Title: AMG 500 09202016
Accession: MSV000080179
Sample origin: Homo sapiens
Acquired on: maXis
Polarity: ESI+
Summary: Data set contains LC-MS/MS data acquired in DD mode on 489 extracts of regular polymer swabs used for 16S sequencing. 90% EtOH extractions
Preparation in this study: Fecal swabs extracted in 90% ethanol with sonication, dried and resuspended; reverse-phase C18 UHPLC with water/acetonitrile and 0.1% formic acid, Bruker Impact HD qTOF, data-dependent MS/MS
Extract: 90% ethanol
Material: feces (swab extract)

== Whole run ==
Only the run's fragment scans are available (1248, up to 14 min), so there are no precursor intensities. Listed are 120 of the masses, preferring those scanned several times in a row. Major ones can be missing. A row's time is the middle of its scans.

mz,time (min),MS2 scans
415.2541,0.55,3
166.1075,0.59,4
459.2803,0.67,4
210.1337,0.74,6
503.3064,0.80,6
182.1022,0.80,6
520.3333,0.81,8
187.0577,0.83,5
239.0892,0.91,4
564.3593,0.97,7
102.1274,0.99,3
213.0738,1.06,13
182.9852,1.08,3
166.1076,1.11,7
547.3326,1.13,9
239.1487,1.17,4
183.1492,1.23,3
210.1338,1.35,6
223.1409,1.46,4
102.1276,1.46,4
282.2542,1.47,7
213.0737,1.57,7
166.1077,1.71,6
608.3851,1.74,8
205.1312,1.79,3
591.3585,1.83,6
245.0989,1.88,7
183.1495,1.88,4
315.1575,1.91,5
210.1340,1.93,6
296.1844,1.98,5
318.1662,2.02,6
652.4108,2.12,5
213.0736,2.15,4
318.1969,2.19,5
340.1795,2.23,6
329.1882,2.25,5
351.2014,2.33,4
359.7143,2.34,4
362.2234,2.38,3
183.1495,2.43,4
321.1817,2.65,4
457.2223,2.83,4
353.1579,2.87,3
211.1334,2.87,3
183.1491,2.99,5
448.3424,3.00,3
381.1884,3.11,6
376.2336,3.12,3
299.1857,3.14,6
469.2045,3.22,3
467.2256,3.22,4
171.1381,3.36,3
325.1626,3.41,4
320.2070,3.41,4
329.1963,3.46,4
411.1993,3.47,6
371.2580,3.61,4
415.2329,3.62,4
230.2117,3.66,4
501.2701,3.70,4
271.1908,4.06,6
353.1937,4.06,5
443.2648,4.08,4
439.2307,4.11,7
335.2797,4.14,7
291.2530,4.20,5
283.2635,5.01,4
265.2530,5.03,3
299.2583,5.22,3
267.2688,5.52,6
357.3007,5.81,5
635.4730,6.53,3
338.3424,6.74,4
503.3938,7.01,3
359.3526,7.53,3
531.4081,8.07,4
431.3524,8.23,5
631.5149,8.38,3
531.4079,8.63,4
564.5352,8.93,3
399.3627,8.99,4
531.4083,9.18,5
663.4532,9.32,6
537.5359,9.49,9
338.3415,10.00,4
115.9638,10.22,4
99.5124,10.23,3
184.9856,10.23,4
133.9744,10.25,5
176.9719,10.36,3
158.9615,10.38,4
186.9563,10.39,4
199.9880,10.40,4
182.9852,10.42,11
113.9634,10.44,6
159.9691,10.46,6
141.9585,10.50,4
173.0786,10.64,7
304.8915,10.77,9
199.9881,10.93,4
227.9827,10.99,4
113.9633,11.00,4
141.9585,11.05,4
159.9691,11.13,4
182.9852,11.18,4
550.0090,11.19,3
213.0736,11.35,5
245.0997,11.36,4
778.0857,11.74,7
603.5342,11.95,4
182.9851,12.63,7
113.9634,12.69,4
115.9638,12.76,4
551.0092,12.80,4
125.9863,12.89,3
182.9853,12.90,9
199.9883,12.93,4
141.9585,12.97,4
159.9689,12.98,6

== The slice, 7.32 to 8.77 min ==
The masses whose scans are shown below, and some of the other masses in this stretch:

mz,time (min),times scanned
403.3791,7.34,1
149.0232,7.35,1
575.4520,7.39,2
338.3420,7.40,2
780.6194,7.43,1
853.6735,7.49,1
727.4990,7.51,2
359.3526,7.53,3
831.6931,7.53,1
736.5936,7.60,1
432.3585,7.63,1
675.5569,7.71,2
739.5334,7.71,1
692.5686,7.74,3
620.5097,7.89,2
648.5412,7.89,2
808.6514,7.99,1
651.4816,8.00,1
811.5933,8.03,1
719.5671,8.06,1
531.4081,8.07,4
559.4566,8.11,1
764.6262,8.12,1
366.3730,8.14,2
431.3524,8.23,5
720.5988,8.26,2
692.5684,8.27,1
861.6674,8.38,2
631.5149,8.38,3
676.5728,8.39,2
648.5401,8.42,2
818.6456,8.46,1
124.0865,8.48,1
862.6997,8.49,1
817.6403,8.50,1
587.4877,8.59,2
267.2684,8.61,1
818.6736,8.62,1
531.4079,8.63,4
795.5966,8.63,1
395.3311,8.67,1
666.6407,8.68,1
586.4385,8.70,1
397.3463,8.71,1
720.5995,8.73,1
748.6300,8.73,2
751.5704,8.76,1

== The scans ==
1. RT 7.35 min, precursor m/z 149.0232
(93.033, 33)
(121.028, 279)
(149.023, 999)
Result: The ion is C8H5O3+. (p = 1.00).
Peak formulas, by exact mass:
93.033 = C6H5O+ loss of C2O2
121.028 = C7H5O2+ loss of CO
149.023 = C8H5O3+ precursor

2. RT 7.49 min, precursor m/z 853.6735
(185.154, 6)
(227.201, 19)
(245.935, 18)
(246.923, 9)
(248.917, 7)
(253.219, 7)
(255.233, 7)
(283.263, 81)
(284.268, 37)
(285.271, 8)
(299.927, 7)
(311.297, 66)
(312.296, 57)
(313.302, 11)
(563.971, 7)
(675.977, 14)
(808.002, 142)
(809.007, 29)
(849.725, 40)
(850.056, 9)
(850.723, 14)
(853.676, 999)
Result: The ion is C48H94NaO10+. This ion alone may not settle the call.

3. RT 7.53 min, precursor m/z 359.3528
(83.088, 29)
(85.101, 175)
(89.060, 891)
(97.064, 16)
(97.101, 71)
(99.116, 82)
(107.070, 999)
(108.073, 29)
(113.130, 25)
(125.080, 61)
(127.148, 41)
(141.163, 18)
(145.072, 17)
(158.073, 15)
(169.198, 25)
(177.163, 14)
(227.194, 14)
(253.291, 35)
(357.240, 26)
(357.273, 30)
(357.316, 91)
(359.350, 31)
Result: Likely formula C22H46O3 ([M+H]+, ion C22H47O3+). (p = 0.98).
Chance of each structure for C22H46O3 [M+H]+:
0.42 2-(2-octadecoxyethoxy)ethanol, CCCCCCCCCCCCCCCCCCOCCOCCO
0.06 2-[2-(16-methylheptadecoxy)ethoxy]ethanol, CC(C)CCCCCCCCCCCCCCCOCCOCCO
0.52 not listed
Peak formulas, by exact mass:
85.101 = C6H13+
97.101 = C7H13+
107.070 = C4H11O3+
127.148 = C9H19+
359.350 = C22H47O3+ precursor

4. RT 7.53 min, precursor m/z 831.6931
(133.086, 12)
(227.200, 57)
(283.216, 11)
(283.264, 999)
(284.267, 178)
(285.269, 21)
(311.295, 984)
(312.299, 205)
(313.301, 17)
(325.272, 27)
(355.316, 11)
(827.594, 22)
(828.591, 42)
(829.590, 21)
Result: Ion formula probably C48H95O10+. This ion alone may not settle the call. (p = 0.75).
Peak formulas, by exact mass:
227.200 = C14H27O2+
283.264 = C18H35O2+
311.295 = C20H39O2+

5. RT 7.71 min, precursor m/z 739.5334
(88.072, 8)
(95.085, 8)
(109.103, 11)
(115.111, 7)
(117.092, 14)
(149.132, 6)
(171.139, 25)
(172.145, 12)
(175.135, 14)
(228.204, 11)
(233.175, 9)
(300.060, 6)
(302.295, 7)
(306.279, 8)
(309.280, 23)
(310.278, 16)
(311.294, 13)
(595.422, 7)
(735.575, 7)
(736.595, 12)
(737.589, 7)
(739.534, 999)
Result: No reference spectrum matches. No confident formula. Fragments with one fitting formula: 149.132 C11H17+, 115.111 C7H15O+.

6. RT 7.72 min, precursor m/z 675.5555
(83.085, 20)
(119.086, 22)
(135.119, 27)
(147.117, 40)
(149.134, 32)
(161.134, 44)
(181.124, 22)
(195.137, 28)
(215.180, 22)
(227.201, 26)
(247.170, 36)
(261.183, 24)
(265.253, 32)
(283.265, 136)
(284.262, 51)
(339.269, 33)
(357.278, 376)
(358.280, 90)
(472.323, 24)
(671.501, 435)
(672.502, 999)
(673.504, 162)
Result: Ion formula probably C42H75O6+. A better scan would help confirm this. Much of the strong signal is not assigned to this ion.

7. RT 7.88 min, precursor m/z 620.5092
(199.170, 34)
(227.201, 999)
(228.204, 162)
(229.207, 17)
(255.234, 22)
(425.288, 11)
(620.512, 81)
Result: [M+NH4]+ of C34H66O8; a weak lead is CCCCCCCCCCCC(=O)OCCOCCOCCOCCOCCOC(=O)CCCCCCCCCCC or something close to it. (p = 0.57).
Peak formulas, by exact mass:
227.201 = C14H27O2+
620.512 = C34H70NO8+ precursor

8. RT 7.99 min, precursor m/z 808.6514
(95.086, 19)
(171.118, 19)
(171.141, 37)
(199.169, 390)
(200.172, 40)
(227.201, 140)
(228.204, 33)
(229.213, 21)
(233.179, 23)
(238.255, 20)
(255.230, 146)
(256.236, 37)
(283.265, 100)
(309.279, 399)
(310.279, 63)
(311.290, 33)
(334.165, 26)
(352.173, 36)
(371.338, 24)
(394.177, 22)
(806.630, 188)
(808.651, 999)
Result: Ion formula probably C44H90NO11+. This spectrum alone may not be enough to confirm it. (p = 0.53).
Peak formulas, by exact mass:
95.086 = C7H11+
199.169 = C12H23O2+
227.201 = C14H27O2+
309.279 = C20H37O2+
334.165 = C18H24NO5+
808.651 = C44H90NO11+ precursor

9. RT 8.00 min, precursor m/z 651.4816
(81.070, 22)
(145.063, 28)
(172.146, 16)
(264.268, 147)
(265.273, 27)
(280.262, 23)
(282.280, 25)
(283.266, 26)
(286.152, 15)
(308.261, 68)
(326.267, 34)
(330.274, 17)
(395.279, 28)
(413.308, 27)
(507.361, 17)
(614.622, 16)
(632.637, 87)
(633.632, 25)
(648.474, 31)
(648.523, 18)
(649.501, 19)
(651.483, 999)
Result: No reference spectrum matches. No confident formula. Fragments with one fitting formula: 81.070 C6H9+.

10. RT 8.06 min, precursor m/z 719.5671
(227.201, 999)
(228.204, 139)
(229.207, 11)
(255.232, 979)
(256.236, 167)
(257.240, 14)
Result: Ion formula probably C40H79O10+. This ion alone may not settle the call. (p = 0.89).
Peak formulas, by exact mass:
227.201 = C14H27O2+
255.232 = C16H31O2+

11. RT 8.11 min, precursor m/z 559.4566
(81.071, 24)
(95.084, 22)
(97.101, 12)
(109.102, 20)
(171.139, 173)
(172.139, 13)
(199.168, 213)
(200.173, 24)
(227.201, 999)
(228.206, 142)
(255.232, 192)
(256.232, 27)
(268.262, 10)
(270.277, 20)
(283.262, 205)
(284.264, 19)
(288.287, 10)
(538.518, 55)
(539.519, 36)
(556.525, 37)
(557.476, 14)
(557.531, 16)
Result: [M+H]+ of C32H62O7; a weak lead is CCCCCCCCCCCC(=O)OCCOCCOCCOCCOC(=O)CCCCCCCCCCC or something close to it. A better scan would help confirm this. (p = 0.62).
Peak formulas, by exact mass:
199.168 = C12H23O2+
227.201 = C14H27O2+
255.232 = C16H31O2+

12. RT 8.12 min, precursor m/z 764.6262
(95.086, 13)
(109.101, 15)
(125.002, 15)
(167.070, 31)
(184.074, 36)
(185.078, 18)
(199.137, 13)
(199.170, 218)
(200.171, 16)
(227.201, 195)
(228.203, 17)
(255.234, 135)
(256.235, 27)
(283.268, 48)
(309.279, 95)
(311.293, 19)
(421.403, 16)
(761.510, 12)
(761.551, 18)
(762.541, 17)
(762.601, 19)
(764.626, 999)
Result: Ion formula probably C42H86NO10+. This ion alone may not settle the call. (p = 0.54).
Peak formulas, by exact mass:
95.086 = C7H11+
109.101 = C8H13+
167.070 = C9H11O3+
199.170 = C12H23O2+
227.201 = C14H27O2+
309.279 = C20H37O2+
764.626 = C42H86NO10+ precursor

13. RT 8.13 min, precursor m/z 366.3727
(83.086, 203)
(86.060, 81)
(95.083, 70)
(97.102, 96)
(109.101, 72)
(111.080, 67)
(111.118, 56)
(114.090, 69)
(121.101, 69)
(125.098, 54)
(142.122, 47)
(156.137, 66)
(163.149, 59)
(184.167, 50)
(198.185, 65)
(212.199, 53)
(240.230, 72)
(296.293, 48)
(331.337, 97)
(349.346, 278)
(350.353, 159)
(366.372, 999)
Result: Tentatively the lipid FA 24:1 amide (C24H47NO, [M+H]+).

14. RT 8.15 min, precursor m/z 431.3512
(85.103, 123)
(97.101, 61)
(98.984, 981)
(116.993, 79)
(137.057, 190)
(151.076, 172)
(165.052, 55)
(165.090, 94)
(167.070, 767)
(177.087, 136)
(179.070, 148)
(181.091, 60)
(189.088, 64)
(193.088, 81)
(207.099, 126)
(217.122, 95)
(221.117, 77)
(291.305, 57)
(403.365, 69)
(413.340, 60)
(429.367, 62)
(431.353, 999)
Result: Ion formula probably C28H47O3+. A better scan would help confirm this.

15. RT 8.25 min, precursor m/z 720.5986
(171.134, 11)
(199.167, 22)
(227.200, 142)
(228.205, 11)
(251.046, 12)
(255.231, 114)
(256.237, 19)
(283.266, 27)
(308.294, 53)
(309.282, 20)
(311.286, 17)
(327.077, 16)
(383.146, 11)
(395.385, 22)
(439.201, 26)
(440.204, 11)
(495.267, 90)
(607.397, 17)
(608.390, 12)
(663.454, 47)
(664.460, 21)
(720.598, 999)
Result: Ion formula probably C40H82NO9+.

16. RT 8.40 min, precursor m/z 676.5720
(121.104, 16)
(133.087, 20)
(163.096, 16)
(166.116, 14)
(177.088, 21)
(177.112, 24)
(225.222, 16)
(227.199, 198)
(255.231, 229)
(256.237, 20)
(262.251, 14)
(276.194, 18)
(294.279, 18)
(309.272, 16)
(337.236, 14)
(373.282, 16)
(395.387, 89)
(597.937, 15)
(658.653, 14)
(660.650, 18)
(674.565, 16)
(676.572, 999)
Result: Ion formula probably C38H78NO8+.

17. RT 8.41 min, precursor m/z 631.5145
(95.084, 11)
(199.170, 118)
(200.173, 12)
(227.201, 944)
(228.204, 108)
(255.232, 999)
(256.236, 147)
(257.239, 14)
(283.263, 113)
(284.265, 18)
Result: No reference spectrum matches. Tentative formulas, best first: C36H71O8+ 0.65. The first would be C36H70O8 as [M+H]+. Assuming C36H71O8+: peaks explained: 283.263 C18H35O2+, 255.232 C16H31O2+, 227.201 C14H27O2+.

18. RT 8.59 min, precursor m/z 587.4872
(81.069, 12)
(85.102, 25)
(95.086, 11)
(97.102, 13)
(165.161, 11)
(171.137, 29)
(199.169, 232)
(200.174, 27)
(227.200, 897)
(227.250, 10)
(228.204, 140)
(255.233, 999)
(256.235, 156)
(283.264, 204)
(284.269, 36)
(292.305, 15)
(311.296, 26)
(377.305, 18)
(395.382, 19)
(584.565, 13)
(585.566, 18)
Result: Ion formula probably C34H67O7+. (p = 0.90).
Peak formulas, by exact mass:
199.169 = C12H23O2+
227.200 = C14H27O2+
283.264 = C18H35O2+

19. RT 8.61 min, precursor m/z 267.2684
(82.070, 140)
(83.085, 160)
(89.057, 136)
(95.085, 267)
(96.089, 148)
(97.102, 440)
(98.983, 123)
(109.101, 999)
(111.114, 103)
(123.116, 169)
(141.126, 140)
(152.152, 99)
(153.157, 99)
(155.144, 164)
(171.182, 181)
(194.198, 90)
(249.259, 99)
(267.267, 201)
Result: Likely formula C18H34O ([M+H]+, ion C18H35O+). (p = 0.96).
Peak formulas, by exact mass:
83.085 = C6H11+
95.085 = C7H11+
97.102 = C7H13+
109.101 = C8H13+
123.116 = C9H15+
155.144 = C10H19O+
267.267 = C18H35O+ precursor

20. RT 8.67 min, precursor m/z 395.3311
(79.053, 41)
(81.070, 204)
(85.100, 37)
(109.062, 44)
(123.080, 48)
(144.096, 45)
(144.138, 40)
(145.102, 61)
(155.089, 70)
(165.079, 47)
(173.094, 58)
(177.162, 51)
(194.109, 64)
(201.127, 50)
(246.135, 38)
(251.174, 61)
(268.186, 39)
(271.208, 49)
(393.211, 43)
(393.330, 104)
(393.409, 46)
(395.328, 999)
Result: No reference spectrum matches. No confident formula. Fragments with one fitting formula: 144.138 C8H18NO+, 123.080 C8H11O+, 81.070 C6H9+.

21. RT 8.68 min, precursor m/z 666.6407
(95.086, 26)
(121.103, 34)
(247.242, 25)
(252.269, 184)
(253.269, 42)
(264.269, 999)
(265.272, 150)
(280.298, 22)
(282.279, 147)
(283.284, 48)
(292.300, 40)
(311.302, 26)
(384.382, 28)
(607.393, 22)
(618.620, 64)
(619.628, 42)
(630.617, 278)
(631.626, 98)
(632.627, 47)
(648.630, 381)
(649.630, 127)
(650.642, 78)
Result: Likely formula C42H83NO4 ([M+H]+, ion C42H84NO4+). (p = 0.99).
Peak formulas, by exact mass:
252.269 = C17H34N+
264.269 = C18H34N+
282.279 = C18H36NO+
630.617 = C42H80NO2+ loss of 2 H2O
648.630 = C42H82NO3+ loss of H2O

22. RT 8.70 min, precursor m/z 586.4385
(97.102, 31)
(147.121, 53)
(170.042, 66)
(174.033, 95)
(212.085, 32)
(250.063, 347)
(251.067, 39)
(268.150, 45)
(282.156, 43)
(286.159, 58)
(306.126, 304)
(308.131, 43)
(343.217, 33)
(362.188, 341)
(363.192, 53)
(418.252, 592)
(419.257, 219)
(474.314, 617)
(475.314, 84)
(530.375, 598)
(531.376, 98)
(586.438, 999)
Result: Likely formula C36H60NO3P ([M+H]+, ion C36H61NO3P+). (p = 0.80).
Chance of each structure for C36H60NO3P [M+H]+:
0.11 CCCCN(CCCC)P(=O)(Oc1ccc(C(C)(C)C)cc1C(C)(C)C)Oc1ccc(C(C)(C)C)cc1C(C)(C)C (in silico)
0.03 CC(C)(C)c1cc(C(C)(C)C)c(OP(N)(=O)Oc2c(C(C)(C)C)cc(C(C)(C)C)cc2C(C)(C)C)c(C(C)(C)C)c1 (in silico)
0.86 not listed
Peak formulas, by exact mass:
250.063 = C12H13NO3P+
286.159 = C21H20N+
362.188 = C20H29NO3P+
474.314 = C28H45NO3P+
530.375 = C32H53NO3P+ loss of C4H8
586.438 = C36H61NO3P+ precursor

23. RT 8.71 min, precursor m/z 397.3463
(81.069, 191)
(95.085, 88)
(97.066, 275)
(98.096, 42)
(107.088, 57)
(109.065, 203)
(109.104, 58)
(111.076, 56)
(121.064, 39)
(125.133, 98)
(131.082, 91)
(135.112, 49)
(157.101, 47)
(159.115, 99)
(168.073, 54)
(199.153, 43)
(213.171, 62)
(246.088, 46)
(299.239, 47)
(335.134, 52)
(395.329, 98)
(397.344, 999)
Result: Ion formula probably C28H45O+.

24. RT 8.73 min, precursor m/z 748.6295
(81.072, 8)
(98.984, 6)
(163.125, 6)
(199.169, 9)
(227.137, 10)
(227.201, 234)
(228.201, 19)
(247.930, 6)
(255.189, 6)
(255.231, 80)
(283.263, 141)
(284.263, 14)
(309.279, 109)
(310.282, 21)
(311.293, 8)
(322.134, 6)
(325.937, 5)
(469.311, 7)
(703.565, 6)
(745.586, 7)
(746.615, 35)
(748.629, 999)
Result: [M+NH4]+ of C42H82O9; a weak lead is CCCCCCCCCCCCCCCCCC(=O)OCCOCCOCCOCCOCCOCCOC(=O)CCCCCCCCCCC or something close to it. (p = 0.53).
Peak formulas, by exact mass:
227.201 = C14H27O2+
255.231 = C16H31O2+
283.263 = C18H35O2+
309.279 = C20H37O2+
748.629 = C42H86NO9+ precursor

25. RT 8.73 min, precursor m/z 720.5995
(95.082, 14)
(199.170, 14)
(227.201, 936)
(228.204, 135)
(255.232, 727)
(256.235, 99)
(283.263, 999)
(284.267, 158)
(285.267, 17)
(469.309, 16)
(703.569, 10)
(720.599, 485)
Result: [M+NH4]+ of C40H78O9; a weak lead is CCCCCCCCCCCCCCCC(=O)OCCOCCOCCOCCOCCOCCOC(=O)CCCCCCCCCCC or something close to it. (p = 0.55).
Peak formulas, by exact mass:
227.201 = C14H27O2+
255.232 = C16H31O2+
283.263 = C18H35O2+
720.599 = C40H82NO9+ precursor

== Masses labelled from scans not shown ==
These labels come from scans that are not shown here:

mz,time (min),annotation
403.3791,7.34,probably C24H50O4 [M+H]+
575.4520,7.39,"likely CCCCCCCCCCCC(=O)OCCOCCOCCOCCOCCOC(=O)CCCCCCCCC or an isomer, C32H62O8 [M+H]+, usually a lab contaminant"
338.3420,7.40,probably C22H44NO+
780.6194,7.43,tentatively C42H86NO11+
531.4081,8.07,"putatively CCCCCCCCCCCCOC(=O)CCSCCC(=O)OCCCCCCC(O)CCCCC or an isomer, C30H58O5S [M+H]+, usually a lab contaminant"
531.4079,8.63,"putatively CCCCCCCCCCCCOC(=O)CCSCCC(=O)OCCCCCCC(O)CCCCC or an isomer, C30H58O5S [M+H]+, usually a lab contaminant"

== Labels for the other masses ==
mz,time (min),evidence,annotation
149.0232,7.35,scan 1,C8H5O3+
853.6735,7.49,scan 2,probably C48H94NaO10+
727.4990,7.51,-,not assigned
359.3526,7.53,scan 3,probably C22H46O3 [M+H]+
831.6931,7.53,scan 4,tentatively C48H95O10+
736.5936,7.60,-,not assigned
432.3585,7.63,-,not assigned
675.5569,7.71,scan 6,tentatively C42H75O6+ (the spectrum may be mixed)
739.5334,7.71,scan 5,not assigned
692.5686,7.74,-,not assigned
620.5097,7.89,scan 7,"tentatively CCCCCCCCCCCC(=O)OCCOCCOCCOCCOCCOC(=O)CCCCCCCCCCC or an isomer, C34H66O8 [M+NH4]+, usually a lab contaminant"
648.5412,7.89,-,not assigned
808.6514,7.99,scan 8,tentatively C44H90NO11+
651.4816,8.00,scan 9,not assigned
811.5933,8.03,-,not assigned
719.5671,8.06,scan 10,tentatively C40H79O10+
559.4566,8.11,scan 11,"tentatively CCCCCCCCCCCC(=O)OCCOCCOCCOCCOC(=O)CCCCCCCCCCC or an isomer, C32H62O7 [M+H]+, usually a lab contaminant"
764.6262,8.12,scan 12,tentatively C42H86NO10+
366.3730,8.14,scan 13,"tentatively FA 24:1 amide, C24H47NO [M+H]+, usually a lab contaminant"
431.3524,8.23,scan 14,tentatively C28H47O3+
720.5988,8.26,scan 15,tentatively C40H82NO9+
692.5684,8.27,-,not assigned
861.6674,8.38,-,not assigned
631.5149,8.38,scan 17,not assigned
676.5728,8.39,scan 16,tentatively C38H78NO8+
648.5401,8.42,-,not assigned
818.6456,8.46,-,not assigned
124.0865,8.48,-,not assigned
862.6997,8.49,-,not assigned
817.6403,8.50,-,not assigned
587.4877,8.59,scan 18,tentatively C34H67O7+
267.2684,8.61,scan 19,probably C18H34O [M+H]+
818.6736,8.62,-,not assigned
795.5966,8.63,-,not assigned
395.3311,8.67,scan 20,not assigned
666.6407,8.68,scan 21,probably C42H83NO4 [M+H]+
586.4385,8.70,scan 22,probably C36H60NO3P [M+H]+
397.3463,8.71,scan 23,tentatively C28H45O+
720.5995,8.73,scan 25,"tentatively CCCCCCCCCCCCCCCC(=O)OCCOCCOCCOCCOCCOCCOC(=O)CCCCCCCCCCC or an isomer, C40H78O9 [M+NH4]+, usually a lab contaminant"
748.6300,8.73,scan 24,"tentatively CCCCCCCCCCCCCCCCCC(=O)OCCOCCOCCOCCOCCOCCOC(=O)CCCCCCCCCCC or an isomer, C42H82O9 [M+NH4]+, usually a lab contaminant"
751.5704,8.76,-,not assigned